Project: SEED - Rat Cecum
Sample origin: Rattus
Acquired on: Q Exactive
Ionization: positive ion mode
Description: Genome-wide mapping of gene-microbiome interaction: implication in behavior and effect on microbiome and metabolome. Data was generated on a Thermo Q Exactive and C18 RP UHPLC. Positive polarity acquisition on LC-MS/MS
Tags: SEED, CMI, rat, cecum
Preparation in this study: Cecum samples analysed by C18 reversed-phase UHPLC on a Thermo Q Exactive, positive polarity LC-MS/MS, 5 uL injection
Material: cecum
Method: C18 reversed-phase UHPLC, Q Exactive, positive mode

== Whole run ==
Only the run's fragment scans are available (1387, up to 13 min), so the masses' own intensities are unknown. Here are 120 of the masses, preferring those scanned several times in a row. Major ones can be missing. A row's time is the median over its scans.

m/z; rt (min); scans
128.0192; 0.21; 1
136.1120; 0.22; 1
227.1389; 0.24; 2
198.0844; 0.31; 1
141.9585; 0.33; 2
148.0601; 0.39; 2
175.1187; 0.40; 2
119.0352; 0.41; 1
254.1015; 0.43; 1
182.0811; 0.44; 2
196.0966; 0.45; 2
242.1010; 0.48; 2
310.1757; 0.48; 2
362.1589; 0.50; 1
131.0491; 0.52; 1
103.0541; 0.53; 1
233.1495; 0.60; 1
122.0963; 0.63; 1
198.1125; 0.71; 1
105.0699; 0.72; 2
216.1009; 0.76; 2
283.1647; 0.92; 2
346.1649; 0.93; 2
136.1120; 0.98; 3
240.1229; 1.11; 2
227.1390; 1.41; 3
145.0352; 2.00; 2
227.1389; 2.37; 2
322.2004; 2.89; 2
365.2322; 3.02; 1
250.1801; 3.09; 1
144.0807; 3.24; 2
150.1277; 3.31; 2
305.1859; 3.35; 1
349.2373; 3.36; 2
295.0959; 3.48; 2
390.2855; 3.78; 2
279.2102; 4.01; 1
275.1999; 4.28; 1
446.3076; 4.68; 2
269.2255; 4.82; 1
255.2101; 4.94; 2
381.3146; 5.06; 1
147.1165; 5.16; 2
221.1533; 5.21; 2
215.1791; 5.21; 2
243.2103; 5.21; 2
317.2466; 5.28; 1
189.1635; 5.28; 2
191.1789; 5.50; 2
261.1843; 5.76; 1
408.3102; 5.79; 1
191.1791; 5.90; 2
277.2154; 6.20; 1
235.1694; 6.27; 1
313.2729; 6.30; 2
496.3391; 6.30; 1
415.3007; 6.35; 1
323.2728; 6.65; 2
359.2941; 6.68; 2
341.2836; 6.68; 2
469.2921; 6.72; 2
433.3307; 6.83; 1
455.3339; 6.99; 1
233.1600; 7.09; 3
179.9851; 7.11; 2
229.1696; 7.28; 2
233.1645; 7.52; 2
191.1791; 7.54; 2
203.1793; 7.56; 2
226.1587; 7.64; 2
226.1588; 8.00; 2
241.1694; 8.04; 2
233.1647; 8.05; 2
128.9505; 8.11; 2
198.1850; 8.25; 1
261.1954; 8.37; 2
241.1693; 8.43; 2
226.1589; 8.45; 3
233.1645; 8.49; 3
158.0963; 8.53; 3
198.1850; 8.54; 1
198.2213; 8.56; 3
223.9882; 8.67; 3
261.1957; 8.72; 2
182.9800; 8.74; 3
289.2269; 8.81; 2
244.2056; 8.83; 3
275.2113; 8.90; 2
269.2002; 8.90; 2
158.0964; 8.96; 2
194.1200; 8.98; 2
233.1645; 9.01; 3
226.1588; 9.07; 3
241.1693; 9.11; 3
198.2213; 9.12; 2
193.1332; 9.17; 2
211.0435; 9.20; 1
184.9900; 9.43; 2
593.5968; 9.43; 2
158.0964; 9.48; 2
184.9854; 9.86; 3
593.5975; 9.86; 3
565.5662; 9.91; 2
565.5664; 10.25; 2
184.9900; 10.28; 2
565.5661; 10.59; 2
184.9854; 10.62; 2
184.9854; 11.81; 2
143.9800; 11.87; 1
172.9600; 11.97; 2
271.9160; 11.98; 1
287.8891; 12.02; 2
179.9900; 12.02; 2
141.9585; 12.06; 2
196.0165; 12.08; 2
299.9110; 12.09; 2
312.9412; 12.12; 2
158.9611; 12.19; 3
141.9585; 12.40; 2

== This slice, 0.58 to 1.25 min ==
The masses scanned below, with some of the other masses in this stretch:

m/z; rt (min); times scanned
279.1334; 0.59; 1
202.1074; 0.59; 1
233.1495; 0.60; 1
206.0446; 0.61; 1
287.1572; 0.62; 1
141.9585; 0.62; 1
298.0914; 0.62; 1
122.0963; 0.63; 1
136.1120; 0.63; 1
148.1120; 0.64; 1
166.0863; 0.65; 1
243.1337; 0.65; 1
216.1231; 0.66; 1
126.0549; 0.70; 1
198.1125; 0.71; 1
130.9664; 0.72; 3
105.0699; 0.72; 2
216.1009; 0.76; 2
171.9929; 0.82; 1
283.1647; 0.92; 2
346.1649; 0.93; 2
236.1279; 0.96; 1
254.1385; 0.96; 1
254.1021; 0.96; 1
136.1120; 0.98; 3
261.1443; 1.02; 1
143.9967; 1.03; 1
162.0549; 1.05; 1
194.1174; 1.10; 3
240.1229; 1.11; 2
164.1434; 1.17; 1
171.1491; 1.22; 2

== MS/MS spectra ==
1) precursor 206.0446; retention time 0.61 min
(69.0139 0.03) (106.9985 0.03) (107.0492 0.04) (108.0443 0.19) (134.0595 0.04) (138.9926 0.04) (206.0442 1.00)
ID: Likely formula C10H7NO4 ([M+H]+, ion C10H8NO4+). This scan alone may not settle the call. Estimated probability 0.73.
Ranked candidates for C10H7NO4 [M+H]+:
xanthurenic acid, O=C(O)c1cc(O)c2cccc(O)c2n1 21%
6-hydroxykynurenic acid, O=C(O)c1cc(=O)c2cc(O)ccc2[nH]1 6%
(8-hydroxy-4-oxo-1H-quinolin-2-yl) formate, O=COc1cc(=O)c2cccc(O)c2[nH]1 6%
none of these 67%
Fragment ions:
107.0492 C7H7O+
108.0443 C6H6NO+
134.0595 C8H8NO+
206.0442 C10H8NO4+ precursor

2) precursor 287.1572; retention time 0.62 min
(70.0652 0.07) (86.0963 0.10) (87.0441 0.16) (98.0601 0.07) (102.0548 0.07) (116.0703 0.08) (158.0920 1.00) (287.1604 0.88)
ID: Low-mass fragments fit 116.0703 C5H10NO2+, 102.0548 C4H8NO2+, 87.0441 C4H7O2+, 86.0963 C5H12N+, 70.0652 C4H8N+.

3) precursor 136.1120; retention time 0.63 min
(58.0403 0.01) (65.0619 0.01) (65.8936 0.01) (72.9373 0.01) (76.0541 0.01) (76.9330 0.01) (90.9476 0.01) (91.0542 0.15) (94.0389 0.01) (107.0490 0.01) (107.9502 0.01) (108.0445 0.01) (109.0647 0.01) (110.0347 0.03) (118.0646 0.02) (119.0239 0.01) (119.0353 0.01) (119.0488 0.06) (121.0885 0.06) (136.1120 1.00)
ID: The ion is C9H14N+. This scan alone may not settle the call. Estimated probability 0.98.
Fragment ions:
91.0542 C7H7+
121.0885 C8H11N+•
136.1120 C9H14N+ precursor

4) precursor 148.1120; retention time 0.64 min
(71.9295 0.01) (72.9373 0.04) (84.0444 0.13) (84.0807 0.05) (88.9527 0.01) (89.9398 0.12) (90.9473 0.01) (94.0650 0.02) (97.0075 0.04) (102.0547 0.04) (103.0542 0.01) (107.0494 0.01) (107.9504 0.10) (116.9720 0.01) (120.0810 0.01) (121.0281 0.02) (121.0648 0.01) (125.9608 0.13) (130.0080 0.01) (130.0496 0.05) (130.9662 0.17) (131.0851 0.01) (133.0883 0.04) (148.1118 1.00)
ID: Tentative composition C10H14N+. This ion alone may not settle the call.

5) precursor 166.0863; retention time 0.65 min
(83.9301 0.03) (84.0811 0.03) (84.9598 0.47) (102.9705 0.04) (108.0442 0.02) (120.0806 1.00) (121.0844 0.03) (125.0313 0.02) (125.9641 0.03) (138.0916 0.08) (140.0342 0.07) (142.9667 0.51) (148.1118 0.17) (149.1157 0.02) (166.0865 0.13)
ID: [M+H]+ of C9H11NO2, probably Phenylalanine, NC(Cc1ccccc1)C(=O)O. Much of the strong signal is not assigned to this ion.

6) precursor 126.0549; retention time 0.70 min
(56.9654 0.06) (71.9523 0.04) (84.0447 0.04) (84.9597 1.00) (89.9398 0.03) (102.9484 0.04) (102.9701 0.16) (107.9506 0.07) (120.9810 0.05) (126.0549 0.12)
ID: The ion is C6H8NO2+. This scan alone may not settle the call. Much of the strong signal is not assigned to this ion.

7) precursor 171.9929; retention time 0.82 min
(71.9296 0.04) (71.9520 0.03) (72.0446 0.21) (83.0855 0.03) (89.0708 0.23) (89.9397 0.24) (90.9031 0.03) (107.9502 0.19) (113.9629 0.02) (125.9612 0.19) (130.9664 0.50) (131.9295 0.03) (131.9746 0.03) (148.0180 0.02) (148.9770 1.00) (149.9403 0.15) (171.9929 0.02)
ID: Reads as inorganic or metal-containing ion. Estimated probability 0.80.

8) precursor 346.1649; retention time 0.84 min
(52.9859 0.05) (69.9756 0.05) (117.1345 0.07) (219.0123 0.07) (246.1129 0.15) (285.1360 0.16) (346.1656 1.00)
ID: Tentative composition C19H24NO5+. This scan alone may not settle the call. Estimated probability 0.70.
Ranked candidates for C19H23NO5 [M+H]+:
Tretoquinol, COc1cc(CC2NCCc3cc(O)c(O)cc32)cc(OC)c1OC 12%
none of these 88%
Fragment ions:
246.1129 C14H16NO3+
285.1360 C17H19NO3+•
346.1656 C19H24NO5+ precursor

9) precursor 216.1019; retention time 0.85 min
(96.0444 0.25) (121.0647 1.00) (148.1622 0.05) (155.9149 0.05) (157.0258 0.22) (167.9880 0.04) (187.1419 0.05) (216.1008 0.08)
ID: Likely formula C13H13NO2 ([M+H]+, ion C13H14NO2+). Estimated probability 0.80.
Fragment ions:
96.0444 C5H6NO+
121.0647 C8H9O+
216.1008 C13H14NO2+ precursor

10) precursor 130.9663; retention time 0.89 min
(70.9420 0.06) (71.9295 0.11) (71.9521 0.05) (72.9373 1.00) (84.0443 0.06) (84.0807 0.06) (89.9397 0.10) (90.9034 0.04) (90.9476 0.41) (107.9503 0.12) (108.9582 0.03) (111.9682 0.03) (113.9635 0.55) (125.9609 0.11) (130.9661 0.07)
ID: Reads as inorganic or metal-containing ion. Estimated probability 0.80.

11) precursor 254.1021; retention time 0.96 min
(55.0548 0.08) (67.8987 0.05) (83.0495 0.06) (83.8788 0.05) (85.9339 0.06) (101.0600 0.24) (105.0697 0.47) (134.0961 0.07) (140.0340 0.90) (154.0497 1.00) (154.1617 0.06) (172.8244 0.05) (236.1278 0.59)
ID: Likely formula C12H15NO5 ([M+H]+, ion C12H16NO5+). Estimated probability 0.81.
Fragment ions:
55.0548 C4H7+
83.0495 C5H7O+
101.0600 C5H9O2+
105.0697 C8H9+
134.0961 C9H12N+
140.0340 C6H6NO3+
154.0497 C7H8NO3+

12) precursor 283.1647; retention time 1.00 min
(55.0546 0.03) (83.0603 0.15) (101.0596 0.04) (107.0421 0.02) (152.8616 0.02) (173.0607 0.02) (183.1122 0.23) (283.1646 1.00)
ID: Tentative composition C14H23N2O4+. Estimated probability 0.62.
Ranked candidates for C14H23N2O4 [M]+:
Cc1n(CCCCC(=O)O)cc[n+]1CCCCC(=O)O (in silico) 16%
none of these 84%
Fragment ions:
55.0546 C4H7+
83.0603 C4H7N2+
101.0596 C5H9O2+
183.1122 C9H15N2O2+
283.1646 C14H23N2O4+ precursor

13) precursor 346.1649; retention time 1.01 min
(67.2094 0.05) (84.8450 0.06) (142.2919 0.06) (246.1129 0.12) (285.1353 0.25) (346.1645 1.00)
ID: Tentative composition C19H24NO5+. This scan alone may not settle the call. Estimated probability 0.80.
Fragment ions:
246.1129 C14H16NO3+
285.1353 C17H19NO3+•
346.1645 C19H24NO5+ precursor

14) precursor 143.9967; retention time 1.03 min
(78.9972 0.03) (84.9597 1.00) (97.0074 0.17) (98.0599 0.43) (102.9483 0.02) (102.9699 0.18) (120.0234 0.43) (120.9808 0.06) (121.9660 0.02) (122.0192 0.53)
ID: Reads as inorganic or metal-containing ion. This scan alone may not settle the call. Estimated probability 0.78.

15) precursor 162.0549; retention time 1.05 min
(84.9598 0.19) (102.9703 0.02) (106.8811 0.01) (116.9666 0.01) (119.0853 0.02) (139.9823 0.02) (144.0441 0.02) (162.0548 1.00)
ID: Reads as metal adduct ion. Estimated probability 0.53.

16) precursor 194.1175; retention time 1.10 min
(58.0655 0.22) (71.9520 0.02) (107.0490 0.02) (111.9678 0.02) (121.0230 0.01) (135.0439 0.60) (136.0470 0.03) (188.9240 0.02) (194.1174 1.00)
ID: Tentatively (4-carboxyphenyl)methyl-trimethylazanium, C[N+](C)(C)Cc1ccc(C(=O)O)cc1 (C11H16NO2, [M]+). Estimated probability 0.58.
Ranked candidates for C11H16NO2 [M]+:
(4-carboxyphenyl)methyl-trimethylazanium, C[N+](C)(C)Cc1ccc(C(=O)O)cc1 58%
(3-carboxyphenyl)methyl-trimethylazanium, C[N+](C)(C)Cc1cccc(C(=O)O)c1 6%
none of these 36%
Fragment ions:
58.0655 C3H8N+
135.0439 C8H7O2+
194.1174 C11H16NO2+ precursor

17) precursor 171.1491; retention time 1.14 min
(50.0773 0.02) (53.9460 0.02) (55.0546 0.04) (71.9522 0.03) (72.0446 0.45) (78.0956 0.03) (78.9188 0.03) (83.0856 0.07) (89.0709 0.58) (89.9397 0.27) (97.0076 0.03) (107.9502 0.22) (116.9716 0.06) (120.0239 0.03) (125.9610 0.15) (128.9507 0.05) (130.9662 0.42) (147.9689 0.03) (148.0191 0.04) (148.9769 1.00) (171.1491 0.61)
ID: Tentative composition C9H19N2O+. Much of the strong signal is not assigned to this ion.

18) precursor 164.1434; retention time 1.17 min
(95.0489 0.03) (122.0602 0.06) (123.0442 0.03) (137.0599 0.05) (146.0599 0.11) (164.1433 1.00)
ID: Tentative composition C11H18N+. This scan alone may not settle the call.

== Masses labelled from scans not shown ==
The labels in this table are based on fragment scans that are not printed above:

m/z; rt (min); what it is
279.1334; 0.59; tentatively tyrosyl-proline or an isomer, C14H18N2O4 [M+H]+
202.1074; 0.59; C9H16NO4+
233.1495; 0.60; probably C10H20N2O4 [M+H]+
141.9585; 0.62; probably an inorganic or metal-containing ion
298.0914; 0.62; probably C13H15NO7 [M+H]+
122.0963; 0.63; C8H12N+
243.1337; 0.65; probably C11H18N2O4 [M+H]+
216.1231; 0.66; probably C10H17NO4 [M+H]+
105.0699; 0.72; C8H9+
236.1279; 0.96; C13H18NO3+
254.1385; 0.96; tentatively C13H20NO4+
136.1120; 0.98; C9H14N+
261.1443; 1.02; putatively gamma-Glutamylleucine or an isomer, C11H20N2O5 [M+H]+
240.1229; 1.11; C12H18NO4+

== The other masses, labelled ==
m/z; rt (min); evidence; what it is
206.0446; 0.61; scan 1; probably C10H7NO4 [M+H]+
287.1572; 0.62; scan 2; unlabelled
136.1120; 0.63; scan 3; probably C9H14N+
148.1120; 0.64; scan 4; tentatively C10H14N+
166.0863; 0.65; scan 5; likely Phenylalanine, C9H11NO2 [M+H]+ (the spectrum may be mixed)
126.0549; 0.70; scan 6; probably C6H8NO2+ (the spectrum may be mixed)
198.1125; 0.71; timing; probably [M+H-H2O]+ of the molecule that gives 216.1231 (C10H17NO4)
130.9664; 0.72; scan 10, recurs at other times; probably an inorganic or metal-containing ion (perhaps background, or a peak's tail)
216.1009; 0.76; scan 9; probably C13H13NO2 [M+H]+
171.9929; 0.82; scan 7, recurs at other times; probably an inorganic or metal-containing ion (perhaps background, or a peak's tail)
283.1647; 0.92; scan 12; tentatively C14H23N2O4+
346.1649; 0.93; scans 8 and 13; tentatively C19H24NO5+
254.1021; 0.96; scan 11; probably C12H15NO5 [M+H]+
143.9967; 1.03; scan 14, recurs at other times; probably an inorganic or metal-containing ion (perhaps background, or a peak's tail)
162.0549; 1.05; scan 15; probably a metal adduct ion
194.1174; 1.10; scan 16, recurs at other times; tentatively (4-carboxyphenyl)methyl-trimethylazanium, C11H16NO2 [M]+, usually a lab contaminant (perhaps background, or a peak's tail)
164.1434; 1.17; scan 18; tentatively C11H18N+
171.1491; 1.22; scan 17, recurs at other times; tentatively C9H19N2O+ (the spectrum may be mixed) (perhaps background, or a peak's tail)

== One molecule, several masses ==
- At 0.66 min, 2 masses probably come from one molecule, C10H17NO4: 216.1231 [M+H]+ and 198.1125 [M+H-H2O]+.